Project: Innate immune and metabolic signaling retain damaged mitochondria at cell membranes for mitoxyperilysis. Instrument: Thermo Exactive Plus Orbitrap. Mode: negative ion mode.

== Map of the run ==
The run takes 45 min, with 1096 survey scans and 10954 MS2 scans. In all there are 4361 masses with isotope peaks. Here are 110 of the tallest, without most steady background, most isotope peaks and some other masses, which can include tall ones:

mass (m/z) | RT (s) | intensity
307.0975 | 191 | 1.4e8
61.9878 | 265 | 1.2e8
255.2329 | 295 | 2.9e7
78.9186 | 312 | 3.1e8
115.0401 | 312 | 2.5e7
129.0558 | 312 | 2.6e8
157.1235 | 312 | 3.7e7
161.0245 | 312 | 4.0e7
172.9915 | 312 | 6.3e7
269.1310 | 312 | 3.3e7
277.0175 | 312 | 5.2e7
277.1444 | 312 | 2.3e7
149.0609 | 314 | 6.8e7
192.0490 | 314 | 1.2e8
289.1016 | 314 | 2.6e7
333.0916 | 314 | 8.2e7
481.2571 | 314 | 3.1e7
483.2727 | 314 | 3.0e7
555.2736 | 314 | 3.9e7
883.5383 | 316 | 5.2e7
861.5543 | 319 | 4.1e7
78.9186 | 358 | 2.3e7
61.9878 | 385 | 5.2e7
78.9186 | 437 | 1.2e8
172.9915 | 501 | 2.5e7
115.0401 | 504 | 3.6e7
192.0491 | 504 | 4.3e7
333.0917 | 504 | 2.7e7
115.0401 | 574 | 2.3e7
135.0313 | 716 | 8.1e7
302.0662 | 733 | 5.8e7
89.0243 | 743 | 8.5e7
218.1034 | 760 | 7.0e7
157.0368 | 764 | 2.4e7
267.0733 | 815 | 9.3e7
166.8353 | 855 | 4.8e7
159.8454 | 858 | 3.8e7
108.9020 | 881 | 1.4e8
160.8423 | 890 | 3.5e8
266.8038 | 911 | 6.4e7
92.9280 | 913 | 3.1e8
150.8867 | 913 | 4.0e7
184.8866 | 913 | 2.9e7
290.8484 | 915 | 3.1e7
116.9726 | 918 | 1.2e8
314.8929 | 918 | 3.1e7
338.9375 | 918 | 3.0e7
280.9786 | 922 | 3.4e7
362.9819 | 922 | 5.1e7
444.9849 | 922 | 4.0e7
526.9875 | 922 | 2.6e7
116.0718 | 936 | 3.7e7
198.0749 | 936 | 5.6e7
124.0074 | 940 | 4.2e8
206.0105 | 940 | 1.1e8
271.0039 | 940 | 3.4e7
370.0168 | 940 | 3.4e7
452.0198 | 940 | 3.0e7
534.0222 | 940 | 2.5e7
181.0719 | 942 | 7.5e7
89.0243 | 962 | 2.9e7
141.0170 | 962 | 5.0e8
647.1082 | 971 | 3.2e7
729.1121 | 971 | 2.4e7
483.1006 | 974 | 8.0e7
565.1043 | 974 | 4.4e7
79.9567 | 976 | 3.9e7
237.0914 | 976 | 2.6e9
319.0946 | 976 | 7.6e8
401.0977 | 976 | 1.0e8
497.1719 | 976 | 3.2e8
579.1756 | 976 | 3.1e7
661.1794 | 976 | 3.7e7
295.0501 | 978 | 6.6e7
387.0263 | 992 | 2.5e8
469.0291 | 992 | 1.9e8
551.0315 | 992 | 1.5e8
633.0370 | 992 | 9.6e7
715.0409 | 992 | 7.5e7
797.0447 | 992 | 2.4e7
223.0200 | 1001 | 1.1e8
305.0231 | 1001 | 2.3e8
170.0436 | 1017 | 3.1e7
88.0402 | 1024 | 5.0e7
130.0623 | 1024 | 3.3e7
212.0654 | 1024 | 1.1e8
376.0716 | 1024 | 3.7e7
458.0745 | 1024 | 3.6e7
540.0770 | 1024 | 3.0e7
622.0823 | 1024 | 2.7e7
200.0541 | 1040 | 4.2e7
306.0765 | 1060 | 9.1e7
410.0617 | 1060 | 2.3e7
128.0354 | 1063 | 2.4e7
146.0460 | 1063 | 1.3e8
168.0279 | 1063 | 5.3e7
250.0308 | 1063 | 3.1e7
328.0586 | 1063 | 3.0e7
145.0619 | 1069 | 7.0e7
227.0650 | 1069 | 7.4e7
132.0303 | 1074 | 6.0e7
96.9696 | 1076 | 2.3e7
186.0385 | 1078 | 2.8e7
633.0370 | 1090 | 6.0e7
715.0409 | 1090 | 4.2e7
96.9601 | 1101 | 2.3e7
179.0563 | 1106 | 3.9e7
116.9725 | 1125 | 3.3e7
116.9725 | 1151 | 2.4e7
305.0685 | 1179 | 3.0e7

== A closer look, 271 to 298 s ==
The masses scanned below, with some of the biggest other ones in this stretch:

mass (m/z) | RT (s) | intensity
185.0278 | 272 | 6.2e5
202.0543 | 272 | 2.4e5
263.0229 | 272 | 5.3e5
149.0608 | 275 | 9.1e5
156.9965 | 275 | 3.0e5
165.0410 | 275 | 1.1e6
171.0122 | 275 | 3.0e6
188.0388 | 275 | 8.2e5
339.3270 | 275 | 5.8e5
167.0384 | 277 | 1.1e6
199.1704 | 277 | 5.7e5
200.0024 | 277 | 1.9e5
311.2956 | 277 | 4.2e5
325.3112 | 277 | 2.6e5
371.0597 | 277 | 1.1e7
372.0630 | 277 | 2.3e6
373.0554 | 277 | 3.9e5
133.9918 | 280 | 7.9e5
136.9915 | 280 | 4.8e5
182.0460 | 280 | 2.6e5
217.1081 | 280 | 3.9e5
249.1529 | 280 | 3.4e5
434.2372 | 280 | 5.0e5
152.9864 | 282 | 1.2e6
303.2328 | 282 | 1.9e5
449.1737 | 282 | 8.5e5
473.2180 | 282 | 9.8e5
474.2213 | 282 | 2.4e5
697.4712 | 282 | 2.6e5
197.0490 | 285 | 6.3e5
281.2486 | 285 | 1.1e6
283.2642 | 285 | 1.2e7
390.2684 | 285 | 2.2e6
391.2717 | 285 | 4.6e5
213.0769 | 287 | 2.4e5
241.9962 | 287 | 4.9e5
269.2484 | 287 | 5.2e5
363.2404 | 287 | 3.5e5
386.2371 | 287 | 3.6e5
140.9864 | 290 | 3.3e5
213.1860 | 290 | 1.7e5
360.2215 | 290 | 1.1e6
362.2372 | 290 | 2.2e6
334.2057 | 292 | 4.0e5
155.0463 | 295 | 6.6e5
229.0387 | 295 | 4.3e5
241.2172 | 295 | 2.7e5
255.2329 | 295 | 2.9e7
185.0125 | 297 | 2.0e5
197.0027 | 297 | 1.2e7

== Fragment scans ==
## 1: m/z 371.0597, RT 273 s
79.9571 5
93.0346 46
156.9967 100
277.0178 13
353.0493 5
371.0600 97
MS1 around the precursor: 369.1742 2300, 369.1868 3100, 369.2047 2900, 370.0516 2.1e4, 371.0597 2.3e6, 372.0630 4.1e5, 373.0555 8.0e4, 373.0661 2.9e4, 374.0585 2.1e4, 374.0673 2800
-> Tentatively 2-[hydroxy-bis(4-hydroxyphenyl)methyl]benzenesulfonic acid, O=S(=O)(O)c1ccccc1C(O)(c1ccc(O)cc1)c1ccc(O)cc1 (C19H16O6S, [M-H]-).
Peak assignments:
- m/z 93.0346 C6H5O-
- m/z 156.9967 C6H5O3S-
- m/z 277.0178 C13H9O5S- loss of C6H6O
- m/z 353.0493 C19H13O5S- loss of H2O
- m/z 371.0600 precursor
Structure candidates for C19H16O6S [M-H]-, most likely first:
- 2-[hydroxy-bis(4-hydroxyphenyl)methyl]benzenesulfonic acid, O=S(=O)(O)c1ccccc1C(O)(c1ccc(O)cc1)c1ccc(O)cc1: 0.59
- not listed: 0.41

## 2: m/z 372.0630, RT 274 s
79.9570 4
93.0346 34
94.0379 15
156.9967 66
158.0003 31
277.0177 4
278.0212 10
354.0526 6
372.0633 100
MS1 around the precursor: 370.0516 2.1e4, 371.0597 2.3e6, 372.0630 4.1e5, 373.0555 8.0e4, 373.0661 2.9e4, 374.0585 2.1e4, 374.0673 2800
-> Tentatively 2-[hydroxy-bis(4-hydroxyphenyl)methyl]benzenesulfonic acid, O=S(=O)(O)c1ccccc1C(O)(c1ccc(O)cc1)c1ccc(O)cc1 (C19H16O6S, [M-H]-). What was isolated is the M+1 isotope of that ion.

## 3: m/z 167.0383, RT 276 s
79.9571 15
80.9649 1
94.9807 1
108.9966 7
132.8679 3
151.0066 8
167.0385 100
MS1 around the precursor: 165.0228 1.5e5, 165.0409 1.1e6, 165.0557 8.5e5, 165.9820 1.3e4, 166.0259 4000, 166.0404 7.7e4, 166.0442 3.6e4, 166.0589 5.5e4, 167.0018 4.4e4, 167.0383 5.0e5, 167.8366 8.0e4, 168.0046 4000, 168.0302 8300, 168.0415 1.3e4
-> Ion C5H11O4S-, likely [M-H]- of C5H12O4S; structure open.
Peak assignments:
- m/z 80.9649 HO3S- loss of C5H10O
- m/z 94.9807 CH3O3S- loss of C4H8O
- m/z 108.9966 C2H5O3S- loss of C3H6O
- m/z 151.0066 C4H7O4S- loss of CH4
- m/z 167.0385 precursor
Structure candidates for C5H12O4S [M-H]-, most likely first:
- 3-hydroxy-3-methylbutane-1-sulfonic acid, CC(C)(O)CCS(=O)(=O)O: 0.12
- 3-hydroxy-3-methylbutane-2-sulfonic acid, CC(C(C)(C)O)S(=O)(=O)O: 0.11
- 3-hydroxypentane-2-sulfonic acid, CCC(O)C(C)S(=O)(=O)O: 0.04
- not listed: 0.73

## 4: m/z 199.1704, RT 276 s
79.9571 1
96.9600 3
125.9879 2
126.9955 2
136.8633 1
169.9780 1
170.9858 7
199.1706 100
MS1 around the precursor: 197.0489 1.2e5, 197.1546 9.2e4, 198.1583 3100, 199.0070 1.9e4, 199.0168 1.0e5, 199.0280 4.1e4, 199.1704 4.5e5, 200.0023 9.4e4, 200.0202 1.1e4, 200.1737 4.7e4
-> Composition C12H23O2-; not identified further.

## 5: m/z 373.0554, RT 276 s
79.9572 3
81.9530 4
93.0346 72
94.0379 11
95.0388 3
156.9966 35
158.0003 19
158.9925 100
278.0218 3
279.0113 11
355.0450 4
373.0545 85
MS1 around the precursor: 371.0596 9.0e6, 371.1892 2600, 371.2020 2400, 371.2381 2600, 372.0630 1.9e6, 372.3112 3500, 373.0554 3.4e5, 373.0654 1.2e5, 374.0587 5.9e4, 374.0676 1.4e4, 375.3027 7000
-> Tentative composition C19H15O6S-. What was isolated is the M+2 isotope of that ion.

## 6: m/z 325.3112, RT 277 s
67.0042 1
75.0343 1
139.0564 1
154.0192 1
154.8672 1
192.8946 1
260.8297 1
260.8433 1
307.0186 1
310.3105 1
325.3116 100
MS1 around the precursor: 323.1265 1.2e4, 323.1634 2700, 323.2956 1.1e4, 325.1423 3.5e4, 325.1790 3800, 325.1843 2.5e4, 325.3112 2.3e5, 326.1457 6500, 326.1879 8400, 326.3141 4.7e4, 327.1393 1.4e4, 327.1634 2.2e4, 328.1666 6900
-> Tentative composition C21H41O2-.

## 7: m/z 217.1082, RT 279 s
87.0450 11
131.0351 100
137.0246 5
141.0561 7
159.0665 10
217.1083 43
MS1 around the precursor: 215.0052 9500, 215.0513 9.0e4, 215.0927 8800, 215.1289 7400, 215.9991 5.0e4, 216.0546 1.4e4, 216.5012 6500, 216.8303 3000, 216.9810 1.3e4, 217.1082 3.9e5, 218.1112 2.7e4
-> Ion C10H17O5-, likely [M-H]- of C10H18O5; structure open.
Peak assignments:
- m/z 87.0450 C4H7O2-
- m/z 131.0351 C5H7O4- loss of C5H10O
- m/z 137.0246 C7H5O3-
- m/z 141.0561 C7H9O3- loss of C3H8O2
- m/z 159.0665 C7H11O4- loss of C3H6O
- m/z 217.1083 precursor

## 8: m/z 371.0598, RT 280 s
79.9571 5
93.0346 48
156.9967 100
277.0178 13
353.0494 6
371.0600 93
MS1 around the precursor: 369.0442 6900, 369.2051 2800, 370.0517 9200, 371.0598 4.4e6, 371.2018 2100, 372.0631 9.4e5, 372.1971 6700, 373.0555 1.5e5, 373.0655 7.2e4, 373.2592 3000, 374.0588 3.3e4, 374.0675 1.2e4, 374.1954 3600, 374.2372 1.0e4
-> Tentatively 2-[hydroxy-bis(4-hydroxyphenyl)methyl]benzenesulfonic acid, O=S(=O)(O)c1ccccc1C(O)(c1ccc(O)cc1)c1ccc(O)cc1 (C19H16O6S, [M-H]-).
Peak assignments:
- m/z 93.0346 C6H5O-
- m/z 156.9967 C6H5O3S-
- m/z 277.0178 C13H9O5S- loss of C6H6O
- m/z 353.0494 C19H13O5S- loss of H2O
- m/z 371.0600 precursor
Structure candidates for C19H16O6S [M-H]-, most likely first:
- 2-[hydroxy-bis(4-hydroxyphenyl)methyl]benzenesulfonic acid, O=S(=O)(O)c1ccccc1C(O)(c1ccc(O)cc1)c1ccc(O)cc1: 0.59
- not listed: 0.41

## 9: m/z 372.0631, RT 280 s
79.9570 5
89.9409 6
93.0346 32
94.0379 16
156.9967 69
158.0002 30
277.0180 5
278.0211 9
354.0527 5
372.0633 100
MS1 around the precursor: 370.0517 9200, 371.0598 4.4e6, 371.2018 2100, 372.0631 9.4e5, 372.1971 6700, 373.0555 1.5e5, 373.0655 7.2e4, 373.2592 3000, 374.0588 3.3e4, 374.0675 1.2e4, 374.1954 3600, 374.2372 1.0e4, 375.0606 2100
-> Tentatively 2-[hydroxy-bis(4-hydroxyphenyl)methyl]benzenesulfonic acid, O=S(=O)(O)c1ccccc1C(O)(c1ccc(O)cc1)c1ccc(O)cc1 (C19H16O6S, [M-H]-). What was isolated is the M+1 isotope of that ion.

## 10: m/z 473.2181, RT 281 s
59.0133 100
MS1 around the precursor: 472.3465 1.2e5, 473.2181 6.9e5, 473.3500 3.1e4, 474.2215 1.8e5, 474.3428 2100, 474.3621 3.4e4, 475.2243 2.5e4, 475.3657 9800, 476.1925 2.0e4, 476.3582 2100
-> Tentative composition C26H33O8-. This scan alone may not settle the call.
Peak assignments:
- m/z 59.0133 C2H3O2-

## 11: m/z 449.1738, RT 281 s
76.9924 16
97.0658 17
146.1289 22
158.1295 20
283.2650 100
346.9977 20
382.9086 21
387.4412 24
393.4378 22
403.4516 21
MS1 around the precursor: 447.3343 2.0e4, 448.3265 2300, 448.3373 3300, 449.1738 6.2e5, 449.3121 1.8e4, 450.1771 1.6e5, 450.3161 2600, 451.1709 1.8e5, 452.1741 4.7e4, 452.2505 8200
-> Fragments with one fitting formula: 158.1295 C7H16N3O-, 97.0658 C6H9O-.

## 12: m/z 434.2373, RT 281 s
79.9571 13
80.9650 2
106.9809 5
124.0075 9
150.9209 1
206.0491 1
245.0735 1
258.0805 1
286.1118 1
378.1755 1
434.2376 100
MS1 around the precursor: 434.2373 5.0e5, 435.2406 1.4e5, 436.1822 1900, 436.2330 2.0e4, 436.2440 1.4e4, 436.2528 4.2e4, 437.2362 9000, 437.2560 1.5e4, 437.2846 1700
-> Tentatively the lipid FA 22:6 amide of taurine (C24H37NO4S, [M-H]-).
Peak assignments:
- m/z 80.9650 HO3S-
- m/z 106.9809 C2H3O3S-
- m/z 124.0075 C2H6NO3S-
- m/z 206.0491 C7H12NO4S-
- m/z 258.0805 C11H16NO4S-
- m/z 286.1118 C13H20NO4S-
- m/z 378.1755 C20H28NO4S- loss of C4H8
- m/z 434.2376 precursor

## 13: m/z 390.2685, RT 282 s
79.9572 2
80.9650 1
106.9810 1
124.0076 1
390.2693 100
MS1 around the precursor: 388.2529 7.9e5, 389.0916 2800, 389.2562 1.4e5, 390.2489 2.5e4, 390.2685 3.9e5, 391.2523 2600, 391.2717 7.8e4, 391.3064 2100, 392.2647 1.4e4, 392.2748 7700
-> [M-H]- of C20H41NO4S; a weak lead is Tau-C18:0, CCCCCCCCCCCCCCCCCC(=O)NCCS(=O)(=O)O or something close to it. Class: Fatty Acyls.
Peak assignments:
- m/z 80.9650 HO3S-
- m/z 106.9810 C2H3O3S-
- m/z 124.0076 C2H6NO3S-
- m/z 390.2693 precursor

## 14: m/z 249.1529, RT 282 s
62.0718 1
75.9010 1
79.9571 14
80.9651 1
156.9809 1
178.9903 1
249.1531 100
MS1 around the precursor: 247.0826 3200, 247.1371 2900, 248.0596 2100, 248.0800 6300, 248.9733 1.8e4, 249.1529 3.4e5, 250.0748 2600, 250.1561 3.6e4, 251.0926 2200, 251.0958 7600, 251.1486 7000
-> Ion C12H25O3S-, likely [M-H]- of C12H26O3S; structure open. Class: Organic sulfonic acids and derivatives.
Peak assignments:
- m/z 80.9651 HO3S-
- m/z 249.1531 precursor
Structure candidates for C12H26O3S [M-H]-, most likely first:
- 1-dodecanesulfonic acid, CCCCCCCCCCCCS(=O)(=O)O: 0.46
- 2-ethyldecane-1-sulfonic acid, CCCCCCCCC(CC)CS(=O)(=O)O: 0.06
- 2-methylundecane-1-sulfonic acid, CCCCCCCCCC(C)CS(=O)(=O)O: 0.06
- 2-butyloctane-1-sulfonic acid, CCCCCCC(CCCC)CS(=O)(=O)O: 0.03
- not listed: 0.39

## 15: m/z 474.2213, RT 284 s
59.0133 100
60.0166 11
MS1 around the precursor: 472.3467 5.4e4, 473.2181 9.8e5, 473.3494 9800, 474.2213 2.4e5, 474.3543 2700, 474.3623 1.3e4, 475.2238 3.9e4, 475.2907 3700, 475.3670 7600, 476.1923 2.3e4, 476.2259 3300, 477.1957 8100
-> Tentative composition C26H33O8-. What was isolated is the M+1 isotope of that ion.

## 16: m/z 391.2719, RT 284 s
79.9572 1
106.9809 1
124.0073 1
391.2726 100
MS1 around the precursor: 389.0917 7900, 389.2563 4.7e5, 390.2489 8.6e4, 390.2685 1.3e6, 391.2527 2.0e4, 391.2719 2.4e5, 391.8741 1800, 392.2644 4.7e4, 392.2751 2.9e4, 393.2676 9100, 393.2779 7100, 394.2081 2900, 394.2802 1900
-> [M-H]- of C20H41NO4S; a weak lead is Tau-C18:0, CCCCCCCCCCCCCCCCCC(=O)NCCS(=O)(=O)O or something close to it. What was isolated is the M+1 isotope of that ion.

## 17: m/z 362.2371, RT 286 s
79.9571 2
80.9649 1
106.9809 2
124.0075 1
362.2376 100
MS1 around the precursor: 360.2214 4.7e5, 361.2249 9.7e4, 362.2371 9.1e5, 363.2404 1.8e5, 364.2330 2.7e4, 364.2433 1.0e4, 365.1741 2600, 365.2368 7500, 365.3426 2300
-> Likely Tau-C16:0, CCCCCCCCCCCCCCCC(=O)NCCS(=O)(=O)O or a close isomer (C18H37NO4S, [M-H]-). Class: Fatty Acyls.
Peak assignments:
- m/z 80.9649 HO3S-
- m/z 106.9809 C2H3O3S-
- m/z 124.0075 C2H6NO3S-
- m/z 362.2376 precursor

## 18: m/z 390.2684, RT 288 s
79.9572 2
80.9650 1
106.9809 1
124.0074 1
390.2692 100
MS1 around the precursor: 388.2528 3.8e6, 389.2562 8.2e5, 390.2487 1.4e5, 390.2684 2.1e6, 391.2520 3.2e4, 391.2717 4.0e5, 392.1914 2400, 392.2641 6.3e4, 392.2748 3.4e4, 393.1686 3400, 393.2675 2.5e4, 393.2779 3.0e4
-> [M-H]- of C20H41NO4S; a weak lead is Tau-C18:0, CCCCCCCCCCCCCCCCCC(=O)NCCS(=O)(=O)O or something close to it. Class: Fatty Acyls.
Peak assignments:
- m/z 80.9650 HO3S-
- m/z 106.9809 C2H3O3S-
- m/z 124.0074 C2H6NO3S-
- m/z 390.2692 precursor

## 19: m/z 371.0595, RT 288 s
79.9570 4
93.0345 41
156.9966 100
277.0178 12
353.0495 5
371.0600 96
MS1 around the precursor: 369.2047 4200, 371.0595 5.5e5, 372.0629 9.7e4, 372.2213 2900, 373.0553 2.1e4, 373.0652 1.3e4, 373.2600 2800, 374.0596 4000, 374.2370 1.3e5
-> Tentatively 2-[hydroxy-bis(4-hydroxyphenyl)methyl]benzenesulfonic acid, O=S(=O)(O)c1ccccc1C(O)(c1ccc(O)cc1)c1ccc(O)cc1 (C19H16O6S, [M-H]-).
Peak assignments:
- m/z 93.0345 C6H5O-
- m/z 156.9966 C6H5O3S-
- m/z 277.0178 C13H9O5S- loss of C6H6O
- m/z 353.0495 C19H13O5S- loss of H2O
- m/z 371.0600 precursor
Structure candidates for C19H16O6S [M-H]-, most likely first:
- 2-[hydroxy-bis(4-hydroxyphenyl)methyl]benzenesulfonic acid, O=S(=O)(O)c1ccccc1C(O)(c1ccc(O)cc1)c1ccc(O)cc1: 0.59
- not listed: 0.41

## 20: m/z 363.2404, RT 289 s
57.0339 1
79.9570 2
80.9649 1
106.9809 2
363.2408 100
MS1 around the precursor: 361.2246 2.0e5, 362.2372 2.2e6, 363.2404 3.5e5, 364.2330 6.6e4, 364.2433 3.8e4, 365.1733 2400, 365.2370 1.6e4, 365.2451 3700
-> Likely Tau-C16:0, CCCCCCCCCCCCCCCC(=O)NCCS(=O)(=O)O or a close isomer (C18H37NO4S, [M-H]-). Class: Fatty Acyls. What was isolated is the M+1 isotope of that ion.

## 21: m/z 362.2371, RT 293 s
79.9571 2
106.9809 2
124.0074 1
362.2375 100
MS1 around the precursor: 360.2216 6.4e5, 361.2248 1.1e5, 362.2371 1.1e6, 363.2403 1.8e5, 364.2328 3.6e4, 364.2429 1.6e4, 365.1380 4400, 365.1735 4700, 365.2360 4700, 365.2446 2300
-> Likely Tau-C16:0, CCCCCCCCCCCCCCCC(=O)NCCS(=O)(=O)O or a close isomer (C18H37NO4S, [M-H]-). Class: Fatty Acyls.
Peak assignments:
- m/z 106.9809 C2H3O3S-
- m/z 124.0074 C2H6NO3S-
- m/z 362.2375 precursor

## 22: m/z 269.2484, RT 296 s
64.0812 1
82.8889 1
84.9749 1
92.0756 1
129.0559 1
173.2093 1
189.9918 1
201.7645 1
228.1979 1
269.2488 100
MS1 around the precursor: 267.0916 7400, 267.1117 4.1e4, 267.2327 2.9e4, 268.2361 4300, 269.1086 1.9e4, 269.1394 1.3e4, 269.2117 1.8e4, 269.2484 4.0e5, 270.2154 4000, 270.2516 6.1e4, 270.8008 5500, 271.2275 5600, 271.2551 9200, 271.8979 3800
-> Tentative composition C17H33O2-.

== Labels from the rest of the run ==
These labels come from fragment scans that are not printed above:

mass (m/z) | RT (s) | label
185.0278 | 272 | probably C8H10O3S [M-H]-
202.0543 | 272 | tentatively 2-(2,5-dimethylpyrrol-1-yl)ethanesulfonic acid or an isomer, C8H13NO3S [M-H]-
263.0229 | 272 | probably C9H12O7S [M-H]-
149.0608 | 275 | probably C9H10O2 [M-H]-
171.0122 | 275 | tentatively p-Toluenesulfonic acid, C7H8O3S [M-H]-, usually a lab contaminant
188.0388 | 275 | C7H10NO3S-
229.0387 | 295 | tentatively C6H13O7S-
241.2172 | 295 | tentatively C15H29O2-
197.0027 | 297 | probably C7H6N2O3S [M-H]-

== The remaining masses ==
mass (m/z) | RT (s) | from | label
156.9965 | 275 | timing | probably an in-source fragment of the molecule that gives 371.0597 (C19H16O6S), usually a lab contaminant
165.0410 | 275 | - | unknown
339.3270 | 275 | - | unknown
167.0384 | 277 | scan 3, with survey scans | probably an isotope peak of 165.0410, and not the ion that its scan alone suggests
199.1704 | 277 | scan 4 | probably C12H23O2-
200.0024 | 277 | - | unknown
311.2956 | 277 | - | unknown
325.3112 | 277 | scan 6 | tentatively C21H41O2-
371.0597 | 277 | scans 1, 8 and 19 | tentatively 2-[hydroxy-bis(4-hydroxyphenyl)methyl]benzenesulfonic acid, C19H16O6S [M-H]-, usually a lab contaminant
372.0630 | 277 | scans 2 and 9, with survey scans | probably an isotope peak of 371.0597
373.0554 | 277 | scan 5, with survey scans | probably an isotope peak of 371.0597
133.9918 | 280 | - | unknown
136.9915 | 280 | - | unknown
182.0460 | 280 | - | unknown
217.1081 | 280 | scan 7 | probably C10H18O5 [M-H]-
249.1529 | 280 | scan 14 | probably C12H26O3S [M-H]-
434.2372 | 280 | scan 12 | tentatively FA 22:6 amide of taurine, C24H37NO4S [M-H]-
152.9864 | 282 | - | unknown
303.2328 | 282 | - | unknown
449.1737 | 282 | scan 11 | unknown
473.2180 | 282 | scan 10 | tentatively C26H33O8-
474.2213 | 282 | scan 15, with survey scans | probably an isotope peak of 473.2180
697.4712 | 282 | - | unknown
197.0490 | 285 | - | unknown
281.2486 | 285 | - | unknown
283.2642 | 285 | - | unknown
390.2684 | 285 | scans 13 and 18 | tentatively Tau-C18:0 or an isomer, C20H41NO4S [M-H]-
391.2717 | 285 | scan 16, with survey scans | probably an isotope peak of 390.2684
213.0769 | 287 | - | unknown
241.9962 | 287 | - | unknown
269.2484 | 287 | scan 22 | tentatively C17H33O2-
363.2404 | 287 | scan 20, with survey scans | probably an isotope peak of 362.2372
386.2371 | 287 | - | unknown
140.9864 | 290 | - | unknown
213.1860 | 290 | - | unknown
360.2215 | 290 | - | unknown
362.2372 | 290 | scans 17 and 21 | likely Tau-C16:0 or an isomer, C18H37NO4S [M-H]-
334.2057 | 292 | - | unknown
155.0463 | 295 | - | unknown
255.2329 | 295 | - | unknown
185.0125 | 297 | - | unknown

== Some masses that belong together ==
- At 277 s, 2 masses probably come from one molecule, tentatively 2-[hydroxy-bis(4-hydroxyphenyl)methyl]benzenesulfonic acid (C19H16O6S), usually a lab contaminant: 371.0597 [M-H]- and 156.9965 fragment.